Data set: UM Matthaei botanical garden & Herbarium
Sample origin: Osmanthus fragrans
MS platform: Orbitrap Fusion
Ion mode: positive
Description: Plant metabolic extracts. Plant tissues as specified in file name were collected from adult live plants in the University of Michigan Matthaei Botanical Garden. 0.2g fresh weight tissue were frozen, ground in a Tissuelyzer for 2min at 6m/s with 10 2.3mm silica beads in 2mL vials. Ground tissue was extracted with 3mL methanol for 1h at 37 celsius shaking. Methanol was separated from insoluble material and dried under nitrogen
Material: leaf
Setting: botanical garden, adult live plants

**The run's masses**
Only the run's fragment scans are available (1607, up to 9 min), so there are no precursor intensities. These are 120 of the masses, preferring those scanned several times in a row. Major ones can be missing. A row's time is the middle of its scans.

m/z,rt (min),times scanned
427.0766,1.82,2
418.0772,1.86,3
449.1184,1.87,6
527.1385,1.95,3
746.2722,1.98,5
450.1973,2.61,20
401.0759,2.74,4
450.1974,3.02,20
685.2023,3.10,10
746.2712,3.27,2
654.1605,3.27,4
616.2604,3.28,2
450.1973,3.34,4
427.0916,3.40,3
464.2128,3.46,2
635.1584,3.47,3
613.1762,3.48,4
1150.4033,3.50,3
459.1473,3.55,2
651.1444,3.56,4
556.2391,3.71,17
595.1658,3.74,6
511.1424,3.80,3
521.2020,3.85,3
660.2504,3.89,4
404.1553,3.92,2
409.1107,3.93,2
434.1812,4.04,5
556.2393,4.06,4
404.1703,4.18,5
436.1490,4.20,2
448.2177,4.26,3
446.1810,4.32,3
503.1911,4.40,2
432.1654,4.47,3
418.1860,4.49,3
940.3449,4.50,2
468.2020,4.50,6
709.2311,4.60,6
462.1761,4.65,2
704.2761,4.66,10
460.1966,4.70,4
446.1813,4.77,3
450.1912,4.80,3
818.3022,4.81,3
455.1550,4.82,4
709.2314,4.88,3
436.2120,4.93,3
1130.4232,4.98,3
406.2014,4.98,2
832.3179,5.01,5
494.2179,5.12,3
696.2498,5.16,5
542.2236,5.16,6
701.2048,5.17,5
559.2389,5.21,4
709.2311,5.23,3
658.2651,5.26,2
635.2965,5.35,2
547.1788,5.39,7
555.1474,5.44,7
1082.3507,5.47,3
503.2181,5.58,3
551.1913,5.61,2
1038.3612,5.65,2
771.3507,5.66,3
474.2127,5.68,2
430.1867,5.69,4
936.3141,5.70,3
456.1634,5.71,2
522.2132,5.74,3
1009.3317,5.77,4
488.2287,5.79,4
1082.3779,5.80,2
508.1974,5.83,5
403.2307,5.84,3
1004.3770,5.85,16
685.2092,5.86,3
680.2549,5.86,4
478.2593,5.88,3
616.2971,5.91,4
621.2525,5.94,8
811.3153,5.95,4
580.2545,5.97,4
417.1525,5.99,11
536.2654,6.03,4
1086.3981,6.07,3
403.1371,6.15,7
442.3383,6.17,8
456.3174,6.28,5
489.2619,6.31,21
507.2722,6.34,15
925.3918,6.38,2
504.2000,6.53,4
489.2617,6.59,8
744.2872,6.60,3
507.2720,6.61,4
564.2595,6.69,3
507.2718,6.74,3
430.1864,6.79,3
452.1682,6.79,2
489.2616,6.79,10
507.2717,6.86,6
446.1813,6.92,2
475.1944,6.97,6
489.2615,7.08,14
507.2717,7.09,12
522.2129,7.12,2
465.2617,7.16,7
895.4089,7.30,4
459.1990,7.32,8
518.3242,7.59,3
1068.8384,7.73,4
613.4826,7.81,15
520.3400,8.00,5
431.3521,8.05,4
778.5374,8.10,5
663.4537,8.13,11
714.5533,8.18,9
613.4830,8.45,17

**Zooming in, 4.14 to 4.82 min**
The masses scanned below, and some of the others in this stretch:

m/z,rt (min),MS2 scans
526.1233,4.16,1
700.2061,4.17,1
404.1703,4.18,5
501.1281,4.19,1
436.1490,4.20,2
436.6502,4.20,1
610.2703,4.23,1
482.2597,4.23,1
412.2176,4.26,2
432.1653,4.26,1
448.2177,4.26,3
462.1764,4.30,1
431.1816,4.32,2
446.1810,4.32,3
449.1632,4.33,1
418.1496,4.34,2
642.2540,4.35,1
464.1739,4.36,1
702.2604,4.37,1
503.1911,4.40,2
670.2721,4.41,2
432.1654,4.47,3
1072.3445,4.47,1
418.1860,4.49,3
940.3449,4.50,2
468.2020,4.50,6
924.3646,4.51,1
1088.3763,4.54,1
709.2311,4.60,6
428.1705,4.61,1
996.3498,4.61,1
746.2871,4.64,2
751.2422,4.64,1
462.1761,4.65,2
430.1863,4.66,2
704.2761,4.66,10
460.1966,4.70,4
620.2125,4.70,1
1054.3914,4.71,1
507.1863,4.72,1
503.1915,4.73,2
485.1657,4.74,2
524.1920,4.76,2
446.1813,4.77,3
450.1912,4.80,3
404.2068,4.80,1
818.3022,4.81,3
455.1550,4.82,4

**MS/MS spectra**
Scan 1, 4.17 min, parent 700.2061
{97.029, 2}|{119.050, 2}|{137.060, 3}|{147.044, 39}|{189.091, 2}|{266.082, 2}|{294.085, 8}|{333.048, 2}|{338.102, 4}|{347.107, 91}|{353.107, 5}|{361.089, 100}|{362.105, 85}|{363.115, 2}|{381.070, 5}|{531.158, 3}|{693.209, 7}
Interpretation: Tentative composition C28H39NNaO18+. Another ion of the same compound would help confirm this. Estimated probability 0.70.
Peak assignments:
m/z 362.105 C12H21NNaO10+
m/z 361.089 C16H18NaO8+
m/z 353.107 C13H21O11+
m/z 347.107 C25H15O2+
m/z 338.102 C19H16NO5+
m/z 147.044 C9H7O2+

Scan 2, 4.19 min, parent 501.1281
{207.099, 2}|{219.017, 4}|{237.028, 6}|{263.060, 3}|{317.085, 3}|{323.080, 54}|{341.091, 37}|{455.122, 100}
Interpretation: Precursor loses CH2O2 to 455.122. Tentative formulas, best first: C19H25N4O10S+, score 0.08.

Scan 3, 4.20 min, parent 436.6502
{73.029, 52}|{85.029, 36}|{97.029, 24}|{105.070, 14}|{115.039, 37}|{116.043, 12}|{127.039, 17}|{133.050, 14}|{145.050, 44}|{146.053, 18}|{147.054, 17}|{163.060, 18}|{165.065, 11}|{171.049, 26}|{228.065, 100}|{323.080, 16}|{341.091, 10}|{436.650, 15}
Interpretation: Fragments with one fitting formula: 163.060 C6H11O5+, 145.050 C6H9O4+, 133.050 C5H9O4+, 127.039 C6H7O3+, 115.039 C5H7O3+, 105.070 C8H9+, 97.029 C5H5O2+, 85.029 C4H5O2+. Possible markers: 163.060 (hexose oxonium).

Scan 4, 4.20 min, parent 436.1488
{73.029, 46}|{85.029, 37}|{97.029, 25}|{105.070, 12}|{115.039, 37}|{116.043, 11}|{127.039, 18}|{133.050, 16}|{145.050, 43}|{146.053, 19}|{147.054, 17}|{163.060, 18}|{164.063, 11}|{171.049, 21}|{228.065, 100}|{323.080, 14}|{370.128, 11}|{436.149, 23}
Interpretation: Fragments with one fitting formula: 145.050 C6H9O4+, 133.050 C5H9O4+, 127.039 C6H7O3+, 115.039 C5H7O3+, 105.070 C8H9+, 97.029 C5H5O2+, 85.029 C4H5O2+.

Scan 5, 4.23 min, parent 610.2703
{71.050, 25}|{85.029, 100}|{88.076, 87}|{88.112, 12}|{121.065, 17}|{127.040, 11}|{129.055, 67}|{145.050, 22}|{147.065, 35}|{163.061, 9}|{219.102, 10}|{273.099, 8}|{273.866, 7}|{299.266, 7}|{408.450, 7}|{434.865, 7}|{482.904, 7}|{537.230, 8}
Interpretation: Tentative composition C26H44NO15+. Estimated probability 0.84.
Peak assignments:
m/z 219.102 C13H15O3+
m/z 147.065 C6H11O4+
m/z 145.050 C6H9O4+
m/z 129.055 C6H9O3+
m/z 127.040 C6H7O3+
m/z 121.065 C8H9O+
m/z 85.029 C4H5O2+
m/z 71.050 C4H7O+

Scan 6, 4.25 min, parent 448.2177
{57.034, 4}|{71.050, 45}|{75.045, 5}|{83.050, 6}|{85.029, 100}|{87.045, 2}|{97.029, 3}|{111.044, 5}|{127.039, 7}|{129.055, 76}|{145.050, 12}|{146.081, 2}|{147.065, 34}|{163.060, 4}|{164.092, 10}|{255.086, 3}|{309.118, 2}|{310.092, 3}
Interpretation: [M+NH4]+ of C20H30O10; a weak lead is CC1OC(OC2C(O)C(CO)OC(OCCc3ccccc3)C2O)C(O)C(O)C1O or something close to it. Estimated probability 0.52. Class: Organooxygen compounds.
Peak assignments:
m/z 164.092 C6H14NO4+
m/z 163.060 C6H11O5+
m/z 147.065 C6H11O4+
m/z 145.050 C6H9O4+
m/z 129.055 C6H9O3+
m/z 127.039 C6H7O3+
m/z 111.044 C6H7O2+
m/z 85.029 C4H5O2+
m/z 83.050 C5H7O+
m/z 75.045 C3H7O2+
m/z 71.050 C4H7O+

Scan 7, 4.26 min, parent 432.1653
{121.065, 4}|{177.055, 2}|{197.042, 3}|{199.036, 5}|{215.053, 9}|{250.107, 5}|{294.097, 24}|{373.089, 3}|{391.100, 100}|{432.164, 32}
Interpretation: Tentative composition C22H26NO8+. This scan alone may not settle the call. Much of the strong signal is not assigned to this ion.

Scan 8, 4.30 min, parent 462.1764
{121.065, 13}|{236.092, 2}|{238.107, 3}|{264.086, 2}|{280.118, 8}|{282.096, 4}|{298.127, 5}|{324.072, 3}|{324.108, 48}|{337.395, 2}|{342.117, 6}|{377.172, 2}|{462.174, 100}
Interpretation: Likely formula C23H27NO9 ([M+H]+, ion C23H28NO9+). Estimated probability 0.86. Class: Organooxygen compounds. This scan alone may not settle the call.
Chance of each structure for C23H27NO9 [M+H]+:
O=C(C=Cc1ccc(O)c(O)c1)NCCc1ccc(OC2OC(CO)C(O)C(O)C2O)cc1 (in silico): 8%
O=C(C=Cc1ccc(O)c(OC2OC(CO)C(O)C(O)C2O)c1)NCCc1ccc(O)cc1 (in silico): 6%
something else: 86%
Peak assignments:
m/z 462.174 precursor
m/z 324.108 C15H18NO7+
m/z 324.072 C14H14NO8+
m/z 280.118 C14H18NO5+
m/z 238.107 C12H16NO4+
m/z 121.065 C8H9O+

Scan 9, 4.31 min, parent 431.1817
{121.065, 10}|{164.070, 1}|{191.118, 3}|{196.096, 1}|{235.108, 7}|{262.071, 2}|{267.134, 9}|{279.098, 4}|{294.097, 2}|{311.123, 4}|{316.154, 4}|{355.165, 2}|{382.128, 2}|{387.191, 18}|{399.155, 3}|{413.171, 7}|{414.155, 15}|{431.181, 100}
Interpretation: The ion is C22H27N2O7+. Estimated probability 0.99.
Peak assignments:
m/z 431.181 precursor
m/z 414.155 C22H24NO7+ (NH3 lost)
m/z 413.171 C22H25N2O6+ (H2O lost)
m/z 399.155 C21H23N2O6+ (CH4O lost)
m/z 387.191 C21H27N2O5+ (CO2 lost)
m/z 382.128 C21H20NO6+
m/z 355.165 C20H23N2O4+ (C2H4O3 lost)
m/z 316.154 C18H22NO4+
m/z 311.123 C14H19N2O6+
m/z 294.097 C14H16NO6+
m/z 279.098 C13H15N2O5+
m/z 267.134 C13H19N2O4+
m/z 262.071 C13H12NO5+
m/z 235.108 C12H15N2O3+
m/z 196.096 C10H14NO3+
m/z 191.118 C11H15N2O+
m/z 164.070 C9H10NO2+
m/z 121.065 C8H9O+

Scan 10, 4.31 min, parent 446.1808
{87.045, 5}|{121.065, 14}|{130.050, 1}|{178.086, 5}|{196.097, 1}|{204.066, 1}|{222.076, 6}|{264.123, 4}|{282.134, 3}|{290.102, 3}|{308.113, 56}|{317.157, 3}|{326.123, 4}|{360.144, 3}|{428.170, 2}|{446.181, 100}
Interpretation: The ion is C23H28NO8+. Estimated probability 0.94.
Peak assignments:
m/z 446.181 precursor
m/z 428.170 C23H26NO7+ (H2O lost)
m/z 360.144 C19H22NO6+ (C4H6O2 lost)
m/z 326.123 C15H20NO7+
m/z 308.113 C15H18NO6+
m/z 290.102 C15H16NO5+
m/z 282.134 C14H20NO5+
m/z 264.123 C14H18NO4+
m/z 222.076 C11H12NO4+
m/z 178.086 C10H12NO2+
m/z 121.065 C8H9O+
m/z 87.045 C4H7O2+

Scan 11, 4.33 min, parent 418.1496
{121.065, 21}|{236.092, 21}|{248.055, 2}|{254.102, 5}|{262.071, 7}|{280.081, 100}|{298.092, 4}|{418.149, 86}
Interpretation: The ion is C21H24NO8+. Estimated probability 0.98.
Peak assignments:
m/z 418.149 precursor
m/z 280.081 C13H14NO6+
m/z 262.071 C13H12NO5+
m/z 254.102 C12H16NO5+
m/z 236.092 C12H14NO4+
m/z 121.065 C8H9O+

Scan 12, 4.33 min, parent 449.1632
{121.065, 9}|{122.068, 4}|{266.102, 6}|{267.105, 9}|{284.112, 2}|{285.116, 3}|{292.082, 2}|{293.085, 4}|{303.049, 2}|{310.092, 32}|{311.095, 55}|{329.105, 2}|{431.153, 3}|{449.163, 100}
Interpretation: Fragments with one fitting formula: 121.065 C8H9O+.

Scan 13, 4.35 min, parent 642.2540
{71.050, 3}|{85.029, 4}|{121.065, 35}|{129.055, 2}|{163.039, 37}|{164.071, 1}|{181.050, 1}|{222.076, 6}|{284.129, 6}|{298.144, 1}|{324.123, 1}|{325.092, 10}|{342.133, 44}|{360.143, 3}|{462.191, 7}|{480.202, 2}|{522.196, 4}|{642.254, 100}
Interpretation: Precursor loses C6H12O6 to 462.191. Fragments with one fitting formula: 129.055 C6H9O3+, 121.065 C8H9O+. Tentative formulas, best first: C33H40NO12+, score 0.38.

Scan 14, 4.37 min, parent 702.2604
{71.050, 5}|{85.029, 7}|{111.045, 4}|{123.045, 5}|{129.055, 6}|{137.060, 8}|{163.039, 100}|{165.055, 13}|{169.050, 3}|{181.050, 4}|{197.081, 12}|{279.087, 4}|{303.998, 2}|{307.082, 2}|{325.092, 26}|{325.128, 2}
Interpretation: Likely formula C31H40O17 ([M+NH4]+, ion C31H44NO17+). Estimated probability 0.98.
Peak assignments:
m/z 325.092 C15H17O8+
m/z 197.081 C10H13O4+
m/z 181.050 C9H9O4+
m/z 165.055 C9H9O3+
m/z 163.039 C9H7O3+
m/z 137.060 C8H9O2+
m/z 129.055 C6H9O3+
m/z 123.045 C7H7O2+
m/z 85.029 C4H5O2+
m/z 71.050 C4H7O+

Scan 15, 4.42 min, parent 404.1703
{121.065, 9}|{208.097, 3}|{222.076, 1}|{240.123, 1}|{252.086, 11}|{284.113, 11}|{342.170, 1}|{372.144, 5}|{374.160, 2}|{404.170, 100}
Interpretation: The ion is C21H26NO7+. Estimated probability 0.93.
Peak assignments:
m/z 404.170 precursor
m/z 374.160 C20H24NO6+ (CH2O lost)
m/z 372.144 C20H22NO6+ (CH4O lost)
m/z 342.170 C20H24NO4+ (CH2O3 lost)
m/z 284.113 C13H18NO6+
m/z 252.086 C12H14NO5+
m/z 240.123 C12H18NO4+
m/z 222.076 C11H12NO4+
m/z 208.097 C11H14NO3+
m/z 121.065 C8H9O+

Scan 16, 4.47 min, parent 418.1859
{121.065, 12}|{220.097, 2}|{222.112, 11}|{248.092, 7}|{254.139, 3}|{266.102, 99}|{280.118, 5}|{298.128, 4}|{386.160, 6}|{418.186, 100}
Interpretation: Tentative composition C22H28NO7+. Estimated probability 0.73.
Peak assignments:
m/z 418.186 precursor
m/z 386.160 C21H24NO6+ (CH4O lost)
m/z 280.118 C14H18NO5+
m/z 266.102 C13H16NO5+
m/z 248.092 C13H14NO4+
m/z 222.112 C12H16NO3+
m/z 121.065 C8H9O+

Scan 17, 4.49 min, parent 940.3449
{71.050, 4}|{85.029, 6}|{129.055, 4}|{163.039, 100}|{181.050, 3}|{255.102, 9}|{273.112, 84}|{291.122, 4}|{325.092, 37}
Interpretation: Likely formula C43H54O22 ([M+NH4]+, ion C43H58NO22+). Estimated probability 0.71.
Peak assignments:
m/z 325.092 C15H17O8+
m/z 291.122 C16H19O5+
m/z 273.112 C16H17O4+
m/z 255.102 C16H15O3+
m/z 163.039 C9H7O3+
m/z 129.055 C6H9O3+
m/z 85.029 C4H5O2+

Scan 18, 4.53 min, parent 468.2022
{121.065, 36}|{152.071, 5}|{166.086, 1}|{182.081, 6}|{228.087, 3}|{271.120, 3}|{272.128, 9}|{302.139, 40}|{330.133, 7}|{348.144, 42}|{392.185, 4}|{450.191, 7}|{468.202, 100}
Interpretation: Likely formula C26H29NO7 ([M+H]+, ion C26H30NO7+). Estimated probability 0.82.
Peak assignments:
m/z 468.202 precursor
m/z 450.191 C26H28NO6+ (H2O lost)
m/z 392.185 C24H26NO4+ (C2H4O3 lost)
m/z 348.144 C18H22NO6+
m/z 330.133 C18H20NO5+
m/z 302.139 C17H20NO4+
m/z 272.128 C16H18NO3+
m/z 228.087 C10H14NO5+
m/z 182.081 C9H12NO3+
m/z 152.071 C8H10NO2+
m/z 121.065 C8H9O+

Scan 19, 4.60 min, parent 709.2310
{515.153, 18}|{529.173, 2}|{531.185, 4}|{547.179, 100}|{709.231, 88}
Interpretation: [M+Na]+ of C31H42O17: Nuezhenide, CC=C1C(OC2OC(CO)C(O)C(O)C2O)OC=C(C(=O)OC)C1CC(=O)OCC1OC(OCCc2ccc(O)cc2)C(O)C(O)C1O, or an isomer much like it. Estimated probability 1.00. Class: Saccharolipids.
Peak assignments:
m/z 709.231 precursor
m/z 547.179 C25H32NaO12+
m/z 515.153 C24H28NaO11+

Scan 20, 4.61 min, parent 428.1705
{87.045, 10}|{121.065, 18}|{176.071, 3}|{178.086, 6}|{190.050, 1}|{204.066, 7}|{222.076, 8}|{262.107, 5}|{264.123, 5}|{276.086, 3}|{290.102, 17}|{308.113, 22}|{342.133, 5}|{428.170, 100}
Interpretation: Tentative composition C23H26NO7+. Estimated probability 0.78.
Peak assignments:
m/z 428.170 precursor
m/z 342.133 C19H20NO5+ (C4H6O2 lost)
m/z 308.113 C15H18NO6+
m/z 290.102 C15H16NO5+
m/z 276.086 C14H14NO5+
m/z 264.123 C14H18NO4+
m/z 262.107 C14H16NO4+
m/z 222.076 C11H12NO4+
m/z 204.066 C11H10NO3+
m/z 178.086 C10H12NO2+
m/z 176.071 C10H10NO2+
m/z 121.065 C8H9O+
m/z 87.045 C4H7O2+

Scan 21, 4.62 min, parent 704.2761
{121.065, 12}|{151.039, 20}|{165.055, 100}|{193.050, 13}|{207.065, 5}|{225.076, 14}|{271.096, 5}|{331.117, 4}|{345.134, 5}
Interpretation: Elutes with scan 19, and together they fit one molecule, C31H42O17, as [M+Na]+ there and [M+NH4]+ here. C31H42O17, [M+NH4]+: Nuezhenide or an isomer (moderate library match). CC=C1C(OC2OC(CO)C(O)C(O)C2O)OC=C(C(=O)OC)C1CC(=O)OCC1OC(OCCc2ccc(O)cc2)C(O)C(O)C1O. Compound class: Saccharolipids.
Peak assignments:
m/z 225.076 C11H13O5+
m/z 207.065 C11H11O4+
m/z 193.050 C10H9O4+
m/z 165.055 C9H9O3+
m/z 151.039 C8H7O3+
m/z 121.065 C8H9O+

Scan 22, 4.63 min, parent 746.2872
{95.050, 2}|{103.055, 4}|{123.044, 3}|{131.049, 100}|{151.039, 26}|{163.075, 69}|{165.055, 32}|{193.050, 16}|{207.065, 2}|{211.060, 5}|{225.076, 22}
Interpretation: [M+NH4]+ of C33H44O18; a weak lead is CC=C1C(OC2OC(CO)C(O)C(O)C2O)OC=C(C(=O)OC)C1CC(=O)OCC1OC(Oc2ccc(C=CCO)cc2OC)C(O)C(O)C1O or something close to it. Estimated probability 0.51. Class: Saccharolipids.
Peak assignments:
m/z 225.076 C11H13O5+
m/z 211.060 C10H11O5+
m/z 193.050 C10H9O4+
m/z 165.055 C9H9O3+
m/z 163.075 C10H11O2+
m/z 151.039 C8H7O3+
m/z 131.049 C9H7O+
m/z 103.055 C8H7+

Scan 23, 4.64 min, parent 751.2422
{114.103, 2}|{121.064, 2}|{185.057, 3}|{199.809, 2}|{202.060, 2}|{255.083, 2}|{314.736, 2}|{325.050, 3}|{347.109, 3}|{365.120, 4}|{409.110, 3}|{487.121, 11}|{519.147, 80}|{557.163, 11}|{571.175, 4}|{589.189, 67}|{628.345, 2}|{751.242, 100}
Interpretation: Appears at about the same time as scan 22, and the two masses fit one molecule, C33H44O18, as [M+NH4]+ there and [M+Na]+ here. So this ion is probably C33H44NaO18+.
Chance of each structure for C33H44O18 [M+Na]+:
C=CC1C(OC2OC(CO)C(O)C(O)C2O)OC=C(C(=O)OC)C1CC(=O)OCC1OC(Oc2ccc(C=CCO)cc2OC)C(O)C(O)C1O: 48%
CC=C1C(OC2OC(CO)C(O)C(O)C2O)OC=C(C(=O)OC)C1CC(=O)Oc1ccc(CCOC2OC(COC(C)=O)C(O)C(O)C2O)cc1: 3%
something else: 49%
Peak assignments:
m/z 751.242 precursor
m/z 589.189 C27H34NaO13+
m/z 557.163 C26H30NaO12+
m/z 519.147 C23H28NaO12+
m/z 487.121 C22H24NaO11+
m/z 365.120 C16H22NaO8+

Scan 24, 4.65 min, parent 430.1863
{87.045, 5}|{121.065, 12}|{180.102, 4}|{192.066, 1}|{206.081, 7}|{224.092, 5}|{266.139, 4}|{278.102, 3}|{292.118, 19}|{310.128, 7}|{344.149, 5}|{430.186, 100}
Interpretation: Tentative composition C23H28NO7+. Estimated probability 0.56.
Peak assignments:
m/z 430.186 precursor
m/z 344.149 C19H22NO5+ (C4H6O2 lost)
m/z 310.128 C15H20NO6+
m/z 292.118 C15H18NO5+
m/z 278.102 C14H16NO5+
m/z 266.139 C14H20NO4+
m/z 224.092 C11H14NO4+
m/z 206.081 C11H12NO3+
m/z 180.102 C10H14NO2+
m/z 121.065 C8H9O+
m/z 87.045 C4H7O2+

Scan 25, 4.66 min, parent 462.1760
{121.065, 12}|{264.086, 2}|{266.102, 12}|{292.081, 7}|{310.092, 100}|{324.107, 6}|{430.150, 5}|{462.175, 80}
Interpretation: The ion is C23H28NO9+. Estimated probability 0.93. Class: Organooxygen compounds. This scan alone may not settle the call.
Peak assignments:
m/z 462.175 precursor
m/z 430.150 C22H24NO8+ (CH4O lost)
m/z 324.107 C15H18NO7+
m/z 310.092 C14H16NO7+
m/z 292.081 C14H14NO6+
m/z 266.102 C13H16NO5+
m/z 121.065 C8H9O+

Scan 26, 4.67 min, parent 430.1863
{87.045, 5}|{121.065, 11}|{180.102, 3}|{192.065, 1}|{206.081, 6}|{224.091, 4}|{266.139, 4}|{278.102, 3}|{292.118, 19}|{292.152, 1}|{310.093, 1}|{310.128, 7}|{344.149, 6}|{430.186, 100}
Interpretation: Tentative composition C23H28NO7+. Estimated probability 0.56.
Peak assignments:
m/z 430.186 precursor
m/z 344.149 C19H22NO5+ (C4H6O2 lost)
m/z 310.128 C15H20NO6+
m/z 292.118 C15H18NO5+
m/z 278.102 C14H16NO5+
m/z 266.139 C14H20NO4+
m/z 224.091 C11H14NO4+
m/z 206.081 C11H12NO3+
m/z 192.065 C10H10NO3+
m/z 180.102 C10H14NO2+
m/z 121.065 C8H9O+
m/z 87.045 C4H7O2+

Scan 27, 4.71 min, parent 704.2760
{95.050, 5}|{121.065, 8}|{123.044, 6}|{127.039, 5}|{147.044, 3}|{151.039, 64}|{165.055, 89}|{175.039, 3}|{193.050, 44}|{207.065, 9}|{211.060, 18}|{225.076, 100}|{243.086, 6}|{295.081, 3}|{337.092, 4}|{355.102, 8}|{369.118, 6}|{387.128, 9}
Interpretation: Appears at about the same time as scan 19, and the two masses fit one molecule, C31H42O17, as [M+Na]+ there and [M+NH4]+ here. [M+NH4]+, C31H42O17, CC=C1C(OC2OC(CO)C(O)C(O)C2O)OC=C(C(=O)OC)C1CC(=O)OCC1OC(OCCc2ccc(O)cc2)C(O)C(O)C1O, Nuezhenide [level 2] No standard was run, so an isomer is possible. Class: Lipids and lipid-like molecules / Saccharolipids.
Peak assignments:
m/z 369.118 C17H21O9+
m/z 355.102 C16H19O9+
m/z 337.092 C16H17O8+
m/z 295.081 C14H15O7+
m/z 225.076 C11H13O5+
m/z 211.060 C10H11O5+
m/z 207.065 C11H11O4+
m/z 193.050 C10H9O4+
m/z 165.055 C9H9O3+
m/z 151.039 C8H7O3+
m/z 127.039 C6H7O3+
m/z 121.065 C8H9O+

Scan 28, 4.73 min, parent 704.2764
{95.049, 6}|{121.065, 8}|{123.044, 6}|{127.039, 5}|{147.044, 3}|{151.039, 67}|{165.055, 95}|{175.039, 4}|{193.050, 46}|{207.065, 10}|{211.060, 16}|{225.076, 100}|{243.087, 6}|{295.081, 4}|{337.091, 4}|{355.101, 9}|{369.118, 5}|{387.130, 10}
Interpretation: Appears at about the same time as scan 19, and together they fit one molecule, C31H42O17, as [M+Na]+ there and [M+NH4]+ here. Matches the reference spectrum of Nuezhenide. Formula C31H42O17, ion [M+NH4]+, structure CC=C1C(OC2OC(CO)C(O)C(O)C2O)OC=C(C(=O)OC)C1CC(=O)OCC1OC(OCCc2ccc(O)cc2)C(O)C(O)C1O. No standard was run, so an isomer is possible. Belongs to Lipids and lipid-like molecules / Saccharolipids.
Peak assignments:
m/z 369.118 C17H21O9+
m/z 337.091 C16H17O8+
m/z 295.081 C14H15O7+
m/z 225.076 C11H13O5+
m/z 211.060 C10H11O5+
m/z 207.065 C11H11O4+
m/z 193.050 C10H9O4+
m/z 165.055 C9H9O3+
m/z 151.039 C8H7O3+
m/z 127.039 C6H7O3+
m/z 121.065 C8H9O+

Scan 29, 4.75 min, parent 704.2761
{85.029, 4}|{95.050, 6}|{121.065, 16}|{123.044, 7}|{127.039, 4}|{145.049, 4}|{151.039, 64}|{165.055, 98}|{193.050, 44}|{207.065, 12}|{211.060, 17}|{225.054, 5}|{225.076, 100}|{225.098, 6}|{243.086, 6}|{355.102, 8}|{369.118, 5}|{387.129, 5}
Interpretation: Comes out with scan 19, and the two masses fit one molecule, C31H42O17, as [M+Na]+ there and [M+NH4]+ here. Nuezhenide, C31H42O17, [M+NH4]+, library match (level 2). SMILES CC=C1C(OC2OC(CO)C(O)C(O)C2O)OC=C(C(=O)OC)C1CC(=O)OCC1OC(OCCc2ccc(O)cc2)C(O)C(O)C1O Regioisomers cannot be ruled out by MS2. Class: Lipids and lipid-like molecules / Saccharolipids.
Peak assignments:
m/z 369.118 C17H21O9+
m/z 355.102 C16H19O9+
m/z 225.076 C11H13O5+
m/z 211.060 C10H11O5+
m/z 207.065 C11H11O4+
m/z 193.050 C10H9O4+
m/z 165.055 C9H9O3+
m/z 151.039 C8H7O3+
m/z 127.039 C6H7O3+
m/z 121.065 C8H9O+

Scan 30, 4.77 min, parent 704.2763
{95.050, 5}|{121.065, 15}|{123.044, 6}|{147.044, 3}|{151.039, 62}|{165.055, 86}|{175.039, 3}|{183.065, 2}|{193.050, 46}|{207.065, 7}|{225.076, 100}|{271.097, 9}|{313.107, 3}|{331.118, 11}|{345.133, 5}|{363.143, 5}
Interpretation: Appears at about the same time as scan 19, and together they fit one molecule, C31H42O17, as [M+Na]+ there and [M+NH4]+ here. Neutral formula C31H42O17 ([M+NH4]+); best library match Nuezhenide, SMILES CC=C1C(OC2OC(CO)C(O)C(O)C2O)OC=C(C(=O)OC)C1CC(=O)OCC1OC(OCCc2ccc(O)cc2)C(O)C(O)C1O. Regioisomers cannot be ruled out by MS2. Compound class: Lipids and lipid-like molecules / Saccharolipids.
Peak assignments:
m/z 225.076 C11H13O5+
m/z 207.065 C11H11O4+
m/z 193.050 C10H9O4+
m/z 183.065 C9H11O4+
m/z 165.055 C9H9O3+
m/z 151.039 C8H7O3+
m/z 121.065 C8H9O+

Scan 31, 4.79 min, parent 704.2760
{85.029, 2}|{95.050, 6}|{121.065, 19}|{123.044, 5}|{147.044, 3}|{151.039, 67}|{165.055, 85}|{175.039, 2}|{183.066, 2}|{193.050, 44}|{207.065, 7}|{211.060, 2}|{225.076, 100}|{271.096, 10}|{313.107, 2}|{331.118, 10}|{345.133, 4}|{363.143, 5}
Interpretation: Elutes with scan 19, and the two masses fit one molecule, C31H42O17, as [M+Na]+ there and [M+NH4]+ here. [M+NH4]+, C31H42O17, CC=C1C(OC2OC(CO)C(O)C(O)C2O)OC=C(C(=O)OC)C1CC(=O)OCC1OC(OCCc2ccc(O)cc2)C(O)C(O)C1O, Nuezhenide [level 2] A positional isomer or stereoisomer could give the same spectrum. (Lipids and lipid-like molecules > Saccharolipids).
Peak assignments:
m/z 225.076 C11H13O5+
m/z 211.060 C10H11O5+
m/z 207.065 C11H11O4+
m/z 193.050 C10H9O4+
m/z 183.066 C9H11O4+
m/z 165.055 C9H9O3+
m/z 151.039 C8H7O3+
m/z 121.065 C8H9O+

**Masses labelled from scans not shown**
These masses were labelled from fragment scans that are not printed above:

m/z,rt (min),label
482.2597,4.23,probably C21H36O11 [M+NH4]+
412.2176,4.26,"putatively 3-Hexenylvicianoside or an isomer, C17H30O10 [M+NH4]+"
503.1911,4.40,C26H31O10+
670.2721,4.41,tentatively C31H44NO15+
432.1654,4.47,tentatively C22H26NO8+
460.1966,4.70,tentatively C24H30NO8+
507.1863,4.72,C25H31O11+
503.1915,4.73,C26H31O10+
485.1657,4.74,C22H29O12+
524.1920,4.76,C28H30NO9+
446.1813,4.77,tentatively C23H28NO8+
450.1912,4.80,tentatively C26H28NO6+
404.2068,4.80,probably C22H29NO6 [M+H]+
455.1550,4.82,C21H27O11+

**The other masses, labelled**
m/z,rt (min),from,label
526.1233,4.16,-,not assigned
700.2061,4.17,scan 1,tentatively C28H39NNaO18+
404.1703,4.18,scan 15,C21H26NO7+
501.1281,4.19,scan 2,not assigned
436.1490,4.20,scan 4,not assigned
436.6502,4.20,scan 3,not assigned
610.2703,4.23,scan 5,tentatively C26H44NO15+
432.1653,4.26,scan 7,tentatively C22H26NO8+ (the spectrum may be mixed)
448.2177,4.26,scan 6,"tentatively CC1OC(OC2C(O)C(CO)OC(OCCc3ccccc3)C2O)C(O)C(O)C1O or an isomer, C20H30O10 [M+NH4]+"
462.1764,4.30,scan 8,probably C23H27NO9 [M+H]+
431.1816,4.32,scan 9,C22H27N2O7+
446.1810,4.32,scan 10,C23H28NO8+
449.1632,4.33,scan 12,not assigned
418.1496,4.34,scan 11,C21H24NO8+
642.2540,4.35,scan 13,not assigned
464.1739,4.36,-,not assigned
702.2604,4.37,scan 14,probably C31H40O17 [M+NH4]+
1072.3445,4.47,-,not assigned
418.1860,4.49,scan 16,tentatively C22H28NO7+
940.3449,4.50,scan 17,probably C43H54O22 [M+NH4]+
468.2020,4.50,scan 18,probably C26H29NO7 [M+H]+
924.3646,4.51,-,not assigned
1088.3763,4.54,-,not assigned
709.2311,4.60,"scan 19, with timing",probably [M+Na]+ of the molecule that gives 704.2761 (putatively Nuezhenide or an isomer)
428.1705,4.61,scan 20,tentatively C23H26NO7+
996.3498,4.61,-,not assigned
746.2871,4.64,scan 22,"tentatively CC=C1C(OC2OC(CO)C(O)C(O)C2O)OC=C(C(=O)OC)C1CC(=O)OCC1OC(Oc2ccc(C=CCO)cc2OC)C(O)C(O)C1O or an isomer, C33H44O18 [M+NH4]+"
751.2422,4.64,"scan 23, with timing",probably [M+Na]+ of the molecule that gives 746.2871 (C33H44O18)
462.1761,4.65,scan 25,probably C23H28NO9+
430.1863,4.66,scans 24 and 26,tentatively C23H28NO7+
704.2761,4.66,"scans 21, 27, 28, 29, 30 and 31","putatively Nuezhenide or an isomer, C31H42O17 [M+NH4]+"
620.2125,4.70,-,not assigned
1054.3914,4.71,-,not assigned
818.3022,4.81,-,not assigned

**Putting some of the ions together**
- At 4.64 min, 2 masses probably come from one molecule, tentatively CC=C1C(OC2OC(CO)C(O)C(O)C2O)OC=C(C(=O)OC)C1CC(=O)OCC1OC(Oc2ccc(C=CCO)cc2OC)C(O)C(O)C1O or an isomer (C33H44O18): 746.2871 [M+NH4]+ and 751.2422 [M+Na]+.
- At 4.66 min, 2 masses probably come from one molecule, putatively Nuezhenide or an isomer (C31H42O17): 704.2761 [M+NH4]+ and 709.2311 [M+Na]+.